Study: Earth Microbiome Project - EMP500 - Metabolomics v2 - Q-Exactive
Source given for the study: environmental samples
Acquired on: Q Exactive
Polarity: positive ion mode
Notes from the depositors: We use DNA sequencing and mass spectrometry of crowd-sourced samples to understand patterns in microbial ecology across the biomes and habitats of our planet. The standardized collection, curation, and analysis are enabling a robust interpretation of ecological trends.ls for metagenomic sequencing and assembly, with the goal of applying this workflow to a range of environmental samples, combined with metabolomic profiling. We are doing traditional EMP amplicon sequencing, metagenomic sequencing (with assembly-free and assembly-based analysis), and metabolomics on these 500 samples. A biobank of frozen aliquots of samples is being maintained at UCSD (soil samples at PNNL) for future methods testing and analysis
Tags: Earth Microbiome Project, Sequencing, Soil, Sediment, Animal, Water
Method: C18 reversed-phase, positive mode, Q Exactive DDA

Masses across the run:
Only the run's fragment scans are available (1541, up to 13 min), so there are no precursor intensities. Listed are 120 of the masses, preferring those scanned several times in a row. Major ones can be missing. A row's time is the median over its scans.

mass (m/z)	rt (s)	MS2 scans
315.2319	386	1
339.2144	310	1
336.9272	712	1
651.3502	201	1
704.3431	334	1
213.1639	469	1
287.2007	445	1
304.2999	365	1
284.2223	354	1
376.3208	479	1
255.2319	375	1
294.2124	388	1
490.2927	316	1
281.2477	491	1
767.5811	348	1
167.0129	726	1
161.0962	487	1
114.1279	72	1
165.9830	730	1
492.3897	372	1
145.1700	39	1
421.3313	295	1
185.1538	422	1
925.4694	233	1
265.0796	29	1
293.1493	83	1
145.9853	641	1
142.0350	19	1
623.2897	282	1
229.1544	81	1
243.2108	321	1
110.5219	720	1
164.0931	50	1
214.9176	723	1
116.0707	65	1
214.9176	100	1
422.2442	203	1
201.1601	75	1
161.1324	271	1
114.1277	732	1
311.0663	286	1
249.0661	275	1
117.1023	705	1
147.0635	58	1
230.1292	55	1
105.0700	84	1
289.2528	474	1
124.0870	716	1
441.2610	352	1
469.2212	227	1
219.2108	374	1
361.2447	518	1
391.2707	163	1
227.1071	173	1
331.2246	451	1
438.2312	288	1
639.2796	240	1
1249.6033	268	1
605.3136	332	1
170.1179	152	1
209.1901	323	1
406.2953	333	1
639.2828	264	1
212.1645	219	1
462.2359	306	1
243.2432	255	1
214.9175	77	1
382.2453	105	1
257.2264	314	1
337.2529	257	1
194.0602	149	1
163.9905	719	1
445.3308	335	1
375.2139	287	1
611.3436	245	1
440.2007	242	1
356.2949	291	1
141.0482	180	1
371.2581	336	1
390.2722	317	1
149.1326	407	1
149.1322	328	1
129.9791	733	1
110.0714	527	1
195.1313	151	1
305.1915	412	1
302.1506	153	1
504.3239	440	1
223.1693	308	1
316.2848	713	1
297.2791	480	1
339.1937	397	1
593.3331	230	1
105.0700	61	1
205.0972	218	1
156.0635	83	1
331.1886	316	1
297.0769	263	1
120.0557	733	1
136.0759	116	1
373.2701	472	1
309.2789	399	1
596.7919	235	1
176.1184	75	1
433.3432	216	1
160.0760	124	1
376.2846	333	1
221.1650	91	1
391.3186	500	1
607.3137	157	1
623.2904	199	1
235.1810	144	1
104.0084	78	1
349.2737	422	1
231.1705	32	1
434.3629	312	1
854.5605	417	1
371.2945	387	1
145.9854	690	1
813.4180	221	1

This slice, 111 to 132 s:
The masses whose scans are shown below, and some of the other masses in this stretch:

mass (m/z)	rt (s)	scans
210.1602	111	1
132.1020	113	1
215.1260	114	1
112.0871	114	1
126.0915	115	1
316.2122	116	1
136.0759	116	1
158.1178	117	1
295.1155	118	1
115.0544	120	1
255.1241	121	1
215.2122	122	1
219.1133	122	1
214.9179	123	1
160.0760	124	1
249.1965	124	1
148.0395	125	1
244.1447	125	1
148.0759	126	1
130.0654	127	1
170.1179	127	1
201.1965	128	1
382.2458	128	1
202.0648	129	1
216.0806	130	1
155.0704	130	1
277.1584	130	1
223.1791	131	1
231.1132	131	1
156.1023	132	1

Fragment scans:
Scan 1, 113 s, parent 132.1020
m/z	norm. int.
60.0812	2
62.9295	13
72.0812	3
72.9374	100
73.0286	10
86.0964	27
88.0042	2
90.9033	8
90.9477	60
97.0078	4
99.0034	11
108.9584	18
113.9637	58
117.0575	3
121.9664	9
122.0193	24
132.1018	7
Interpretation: Ion formula C6H14NO2+; adduct and structure open. Much of the strong signal is not assigned to this ion.

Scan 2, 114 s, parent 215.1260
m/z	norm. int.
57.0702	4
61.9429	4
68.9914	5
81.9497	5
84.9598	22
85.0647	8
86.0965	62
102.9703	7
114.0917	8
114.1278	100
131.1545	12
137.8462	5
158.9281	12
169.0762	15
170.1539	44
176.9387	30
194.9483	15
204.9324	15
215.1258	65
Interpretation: Reads as inorganic or metal-containing ion. This scan alone may not settle the call.

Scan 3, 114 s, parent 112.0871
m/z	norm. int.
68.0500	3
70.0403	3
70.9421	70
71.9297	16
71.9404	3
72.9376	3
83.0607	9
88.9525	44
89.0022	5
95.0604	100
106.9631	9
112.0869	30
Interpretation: Ion formula C5H10N3+; adduct and structure open. Possibly formed in the source.

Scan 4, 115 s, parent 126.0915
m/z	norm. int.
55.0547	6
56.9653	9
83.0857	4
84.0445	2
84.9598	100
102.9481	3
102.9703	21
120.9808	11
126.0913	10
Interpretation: Ion formula C7H12NO+; adduct and structure open. This scan alone may not settle the call. Much of the strong signal is not assigned to this ion.

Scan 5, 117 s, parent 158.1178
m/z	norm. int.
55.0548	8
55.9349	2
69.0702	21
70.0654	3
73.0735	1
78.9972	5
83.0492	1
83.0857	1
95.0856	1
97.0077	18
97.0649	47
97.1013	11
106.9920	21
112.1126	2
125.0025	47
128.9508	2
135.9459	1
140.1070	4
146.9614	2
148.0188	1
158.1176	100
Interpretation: Ion formula C8H16NO2+; adduct and structure open. This scan alone may not settle the call.
Assigned peaks: 55.0548 = C4H7+ (C4H9NO2 lost) | 69.0702 = C5H9+ (C3H7NO2 lost) | 70.0654 = C4H8N+ (C4H8O2 lost) | 97.0649 = C6H9O+ (C2H7NO lost) | 97.1013 = C7H13+ (CH3NO2 lost) | 112.1126 = C7H14N+ (CH2O2 lost) | 140.1070 = C8H14NO+ (H2O lost) | 158.1176 = precursor

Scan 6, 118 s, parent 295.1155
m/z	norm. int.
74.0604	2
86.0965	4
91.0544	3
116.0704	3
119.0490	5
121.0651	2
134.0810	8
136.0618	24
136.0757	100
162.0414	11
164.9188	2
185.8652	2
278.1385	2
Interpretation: C11H15N6O4+; most likely C11H14N6O4 as [M+H]+. No structure assigned.
Assigned peaks: 86.0965 = C5H12N+ | 134.0810 = C5H12NO3+ (C6H3N5O lost) | 136.0618 = C5H6N5+ (C6H9NO4 lost) | 136.0757 = C8H10NO+ (C3H5N5O3 lost) | 162.0414 = C6H4N5O+ (C5H11NO3 lost)

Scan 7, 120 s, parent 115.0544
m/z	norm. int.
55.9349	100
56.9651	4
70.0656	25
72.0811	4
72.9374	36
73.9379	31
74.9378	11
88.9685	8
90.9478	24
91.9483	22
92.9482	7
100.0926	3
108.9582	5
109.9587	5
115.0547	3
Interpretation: Reads as inorganic or metal-containing ion.

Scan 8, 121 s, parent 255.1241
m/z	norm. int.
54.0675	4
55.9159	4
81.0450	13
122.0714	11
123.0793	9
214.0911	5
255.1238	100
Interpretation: C14H15N4O+; most likely C14H14N4O as [M+H]+. No structure assigned.
Assigned peaks: 81.0450 = C4H5N2+ (C10H10N2O lost) | 122.0714 = C6H8N3+ (C8H7NO lost) | 123.0793 = C6H9N3+• | 255.1238 = precursor

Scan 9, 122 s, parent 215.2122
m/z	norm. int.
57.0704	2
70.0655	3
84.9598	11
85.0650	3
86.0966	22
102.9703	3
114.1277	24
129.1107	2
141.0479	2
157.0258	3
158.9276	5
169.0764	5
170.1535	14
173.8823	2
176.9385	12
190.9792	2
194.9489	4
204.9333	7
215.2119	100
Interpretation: Tentative formulas, best first: C12H27N2O+, score 0.34. Neutral losses: C2H7N to 170.1535. By mass alone: 170.1535 C10H20NO+, 114.1277 C7H16N+, 86.0966 C5H12N+, 85.0650 C5H9O+, 70.0655 C4H8N+. Often a marker: 86.0966 (leucine or isoleucine immonium); isomers are possible.

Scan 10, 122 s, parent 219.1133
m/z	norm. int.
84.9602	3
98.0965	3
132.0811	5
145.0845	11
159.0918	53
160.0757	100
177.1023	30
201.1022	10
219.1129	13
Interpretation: C12H15N2O2+; most likely C12H14N2O2 as [M+H]+. No structure assigned. Likely class: Indoles and derivatives.
Assigned peaks: 132.0811 = C9H10N+ (C3H5NO2 lost) | 159.0918 = C10H11N2+ (C2H4O2 lost) | 160.0757 = C10H10NO+ (C2H5NO lost) | 177.1023 = C10H13N2O+ (C2H2O lost) | 201.1022 = C12H13N2O+ (H2O lost) | 219.1129 = precursor
Candidates for C12H14N2O2 [M+H]+, with the chance of each: 11% N-Acetylserotonin, CC(=O)NCCc1c[nH]c2ccc(O)cc12 | 3% 3a-acetoxyl-1,2,3,3a,8,8a-hexahydropyrrolo-[2,3-b]indol, CC(=O)OC12CCNC1Nc1ccccc12 | 86% none of these

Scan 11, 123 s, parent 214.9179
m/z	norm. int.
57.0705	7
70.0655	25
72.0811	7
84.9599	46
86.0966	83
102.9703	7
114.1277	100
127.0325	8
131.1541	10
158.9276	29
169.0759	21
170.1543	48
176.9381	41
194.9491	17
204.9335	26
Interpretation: Reads as inorganic or metal-containing ion. This scan alone may not settle the call.

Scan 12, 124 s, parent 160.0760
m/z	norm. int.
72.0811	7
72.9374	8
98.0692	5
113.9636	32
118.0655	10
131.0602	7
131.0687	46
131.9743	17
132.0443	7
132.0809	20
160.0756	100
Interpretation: Ion formula C10H10NO+; adduct and structure open. This scan alone may not settle the call.

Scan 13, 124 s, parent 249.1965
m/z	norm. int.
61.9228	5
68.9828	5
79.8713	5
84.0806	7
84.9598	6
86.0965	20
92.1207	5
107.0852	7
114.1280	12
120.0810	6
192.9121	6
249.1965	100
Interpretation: C15H25N2O+; most likely C15H24N2O as [M+H]+. No structure assigned.
Assigned peaks: 84.0806 = C5H10N+ (C10H15NO lost) | 86.0965 = C5H12N+ (C10H13NO lost) | 107.0852 = C8H11+ (C7H14N2O lost) | 114.1280 = C7H16N+ (C8H9NO lost) | 120.0810 = C8H10N+ (C7H15NO lost) | 249.1965 = precursor
Candidates for C15H24N2O [M+H]+, with the chance of each: 31% Trimecaine, CCN(CC)CC(=O)Nc1c(C)cc(C)cc1C | 69% none of these

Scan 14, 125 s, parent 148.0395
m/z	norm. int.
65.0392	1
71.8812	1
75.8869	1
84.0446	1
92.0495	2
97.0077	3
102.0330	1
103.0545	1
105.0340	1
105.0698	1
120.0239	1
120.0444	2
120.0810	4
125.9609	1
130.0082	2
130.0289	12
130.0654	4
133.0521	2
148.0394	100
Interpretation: C8H6NO2+; most likely C8H5NO2 as [M+H]+. No structure assigned.

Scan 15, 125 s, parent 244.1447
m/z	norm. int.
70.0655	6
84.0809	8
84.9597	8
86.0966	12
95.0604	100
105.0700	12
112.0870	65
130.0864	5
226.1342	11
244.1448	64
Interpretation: C14H18N3O+; most likely C14H17N3O as [M+H]+. No structure assigned.
Assigned peaks: 70.0655 = C4H8N+ (C10H10N2O lost) | 84.0809 = C5H10N+ (C9H8N2O lost) | 86.0966 = C5H12N+ (C9H6N2O lost) | 95.0604 = C5H7N2+ (C9H11NO lost) | 105.0700 = C8H9+ (C6H9N3O lost) | 112.0870 = C5H10N3+ (C9H8O lost) | 226.1342 = C14H16N3+ (H2O lost) | 244.1448 = precursor

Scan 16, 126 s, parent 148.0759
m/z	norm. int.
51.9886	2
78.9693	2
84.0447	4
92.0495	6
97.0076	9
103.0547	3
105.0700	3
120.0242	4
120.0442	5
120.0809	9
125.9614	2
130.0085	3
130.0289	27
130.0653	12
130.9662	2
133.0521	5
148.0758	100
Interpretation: Ion formula C9H10NO+; adduct and structure open.
Assigned peaks: 84.0447 = C4H6NO+ (C5H4 lost) | 92.0495 = C6H6N+ (C3H4O lost) | 103.0547 = C8H7+ (CH3NO lost) | 105.0700 = C8H9+ (HNCO lost) | 120.0442 = C7H6NO+ (C2H4 lost) | 120.0809 = C8H10N+ (CO lost) | 130.0653 = C9H8N+ (H2O lost) | 133.0521 = C8H7NO+• | 148.0758 = precursor

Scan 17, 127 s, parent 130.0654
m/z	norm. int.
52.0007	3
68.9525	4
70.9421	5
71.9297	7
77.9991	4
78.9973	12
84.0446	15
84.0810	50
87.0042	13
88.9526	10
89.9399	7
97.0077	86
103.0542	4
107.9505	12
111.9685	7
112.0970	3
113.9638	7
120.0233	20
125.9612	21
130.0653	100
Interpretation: Tentative composition C9H8N+. Much of the strong signal is not assigned to this ion.

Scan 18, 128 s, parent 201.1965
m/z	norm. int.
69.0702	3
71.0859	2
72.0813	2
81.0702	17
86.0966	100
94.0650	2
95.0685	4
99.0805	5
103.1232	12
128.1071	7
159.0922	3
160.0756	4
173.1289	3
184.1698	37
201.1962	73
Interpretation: Level 2: C11H24N2O | [M+H]+ | CCCCCC(=O)NCCCCCN.
Assigned peaks: 69.0702 = C5H9+ (C6H16N2O lost) | 71.0859 = C5H11+ (*CCCCC) | 81.0702 = C6H9+ | 86.0966 = C5H12N+ (*CCCCCN) | 99.0805 = C6H11O+ (*C(=O)CCCCC) | 103.1232 = C5H15N2+ (*NCCCCCN) | 128.1071 = C7H14NO+ (*CNC(=O)CCCCC) | 184.1698 = C11H22NO+ (NH3 lost) | 201.1962 = precursor

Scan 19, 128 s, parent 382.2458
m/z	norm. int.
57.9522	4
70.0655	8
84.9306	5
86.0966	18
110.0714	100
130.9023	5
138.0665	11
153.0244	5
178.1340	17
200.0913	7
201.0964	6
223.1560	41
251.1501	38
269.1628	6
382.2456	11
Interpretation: C18H32N5O4+; most likely C18H31N5O4 as [M+H]+. No structure assigned. Likely class: Polypeptides.
Assigned peaks: 70.0655 = C4H8N+ | 86.0966 = C5H12N+ | 110.0714 = C5H8N3+ | 138.0665 = C6H8N3O+ | 178.1340 = C10H16N3+ | 200.0913 = C9H14NO4+ (C9H18N4 lost) | 223.1560 = C11H19N4O+ (C7H13NO3 lost) | 251.1501 = C12H19N4O2+ (C6H13NO2 lost) | 382.2456 = precursor
Candidates for C18H31N5O4 [M+H]+, with the chance of each: 16% CC(C)CC(NC(=O)C(CC(C)C)NC(=O)C(N)Cc1cnc[nH]1)C(=O)O | 8% CCC(C)C(NC(=O)C(CC(C)C)NC(=O)C(N)Cc1cnc[nH]1)C(=O)O | 8% CCC(C)C(NC(=O)C(NC(=O)C(N)Cc1cnc[nH]1)C(C)CC)C(=O)O | 6% CCC(C)C(NC(=O)C(N)Cc1cnc[nH]1)C(=O)NC(CC(C)C)C(=O)O | 62% none of these

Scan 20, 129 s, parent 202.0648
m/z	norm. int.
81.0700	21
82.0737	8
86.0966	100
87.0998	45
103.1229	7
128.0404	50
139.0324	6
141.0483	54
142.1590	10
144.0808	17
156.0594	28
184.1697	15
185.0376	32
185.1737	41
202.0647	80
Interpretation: C7H12N3O2S+; most likely C7H11N3O2S as [M+H]+. No structure assigned. This scan alone may not settle the call.
Assigned peaks: 81.0700 = C6H9+ (CH3N3O2S lost) | 86.0966 = C5H12N+ (C2N2O2S lost) | 139.0324 = C6H7N2S+ (CH5NO2 lost) | 141.0483 = C6H9N2S+ (CH3NO2 lost) | 156.0594 = C6H10N3S+ (CH2O2 lost) | 185.0376 = C7H9N2O2S+ (NH3 lost) | 202.0647 = precursor
Candidates for C7H11N3O2S [M+H]+, with the chance of each: 43% Ovothiol A, Cn1cnc(S)c1CC(N)C(=O)O | 7% Cn1cnc(CC(N)C(=O)O)c1S | 4% Cn1c(CC(N)C(=O)O)c[nH]c1=S | 46% none of these

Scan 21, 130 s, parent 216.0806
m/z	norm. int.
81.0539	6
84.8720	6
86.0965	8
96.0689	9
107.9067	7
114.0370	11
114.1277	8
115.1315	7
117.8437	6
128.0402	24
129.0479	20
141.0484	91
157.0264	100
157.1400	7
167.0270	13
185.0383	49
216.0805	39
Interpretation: Ion formula C8H14N3O2S+; adduct and structure open. Likely class: Carboxylic acids and derivatives. This scan alone may not settle the call.
Assigned peaks: 86.0965 = C5H12N+ (C3H2N2O2S lost) | 114.0370 = C5H8NS+ (C3H6N2O2 lost) | 129.0479 = C5H9N2S+ (C3H5NO2 lost) | 141.0484 = C6H9N2S+ (C2H5NO2 lost) | 167.0270 = C7H7N2OS+ | 185.0383 = C7H9N2O2S+ (CH5N lost) | 216.0805 = precursor

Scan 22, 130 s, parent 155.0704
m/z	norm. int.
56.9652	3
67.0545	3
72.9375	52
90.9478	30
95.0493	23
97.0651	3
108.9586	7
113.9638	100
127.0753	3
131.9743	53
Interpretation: Ion formula C8H11O3+; adduct and structure open. Much of the strong signal is not assigned to this ion.

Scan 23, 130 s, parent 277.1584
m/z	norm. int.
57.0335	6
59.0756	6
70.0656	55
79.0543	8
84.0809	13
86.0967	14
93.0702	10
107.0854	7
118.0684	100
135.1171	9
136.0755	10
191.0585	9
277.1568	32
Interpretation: C12H25N2O3S+; most likely C12H24N2O3S as [M+H]+. No structure assigned. Likely class: Carboxylic acids and derivatives.
Assigned peaks: 57.0335 = C3H5O+ | 70.0656 = C4H8N+ | 79.0543 = C6H7+ | 84.0809 = C5H10N+ (C7H15NO3S lost) | 86.0967 = C5H12N+ (C7H13NO3S lost) | 93.0702 = C7H9+ | 107.0854 = C8H11+ | 118.0684 = C5H12NS+ (C7H13NO3 lost) | 135.1171 = C10H15+ | 136.0755 = C8H10NO+ | 277.1568 = precursor

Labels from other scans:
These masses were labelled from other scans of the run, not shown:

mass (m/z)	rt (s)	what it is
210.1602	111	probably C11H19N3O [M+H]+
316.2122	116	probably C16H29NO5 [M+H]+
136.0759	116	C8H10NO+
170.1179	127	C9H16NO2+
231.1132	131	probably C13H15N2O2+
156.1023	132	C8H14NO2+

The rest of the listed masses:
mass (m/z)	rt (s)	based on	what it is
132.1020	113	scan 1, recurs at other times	probably C6H14NO2+ (the spectrum may be mixed) (perhaps background, or a peak's tail)
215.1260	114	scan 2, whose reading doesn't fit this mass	no label
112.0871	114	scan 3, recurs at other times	probably C5H10N3+ (perhaps background, or a peak's tail)
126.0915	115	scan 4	probably C7H12NO+ (the spectrum may be mixed)
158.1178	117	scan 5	probably C8H16NO2+
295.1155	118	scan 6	probably C11H14N6O4 [M+H]+
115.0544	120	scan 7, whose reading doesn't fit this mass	no label
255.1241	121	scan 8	probably C14H14N4O [M+H]+
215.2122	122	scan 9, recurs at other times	no label (perhaps background, or a peak's tail)
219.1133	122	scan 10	probably C12H14N2O2 [M+H]+
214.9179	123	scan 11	probably an inorganic or metal-containing ion
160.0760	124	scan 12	probably C10H10NO+
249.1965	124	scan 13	probably C15H24N2O [M+H]+
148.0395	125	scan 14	probably C8H5NO2 [M+H]+
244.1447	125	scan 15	probably C14H17N3O [M+H]+
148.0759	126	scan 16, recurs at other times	C9H10NO+ (perhaps background, or a peak's tail)
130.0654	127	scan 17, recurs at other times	tentatively C9H8N+ (the spectrum may be mixed) (perhaps background, or a peak's tail)
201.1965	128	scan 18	putatively CCCCCC(=O)NCCCCCN, C11H24N2O [M+H]+
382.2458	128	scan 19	probably C18H31N5O4 [M+H]+
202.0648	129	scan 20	probably C7H11N3O2S [M+H]+
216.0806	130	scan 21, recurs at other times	probably C8H14N3O2S+ (perhaps background, or a peak's tail)
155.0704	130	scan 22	probably C8H11O3+ (the spectrum may be mixed)
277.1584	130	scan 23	probably C12H24N2O3S [M+H]+
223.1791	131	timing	probably [M+Na]+ of the molecule that gives 201.1965 (putatively CCCCCC(=O)NCCCCCN)

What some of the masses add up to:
- At 128 s, 2 masses probably come from one molecule, putatively CCCCCC(=O)NCCCCCN (C11H24N2O): 201.1965 [M+H]+ and 223.1791 [M+Na]+.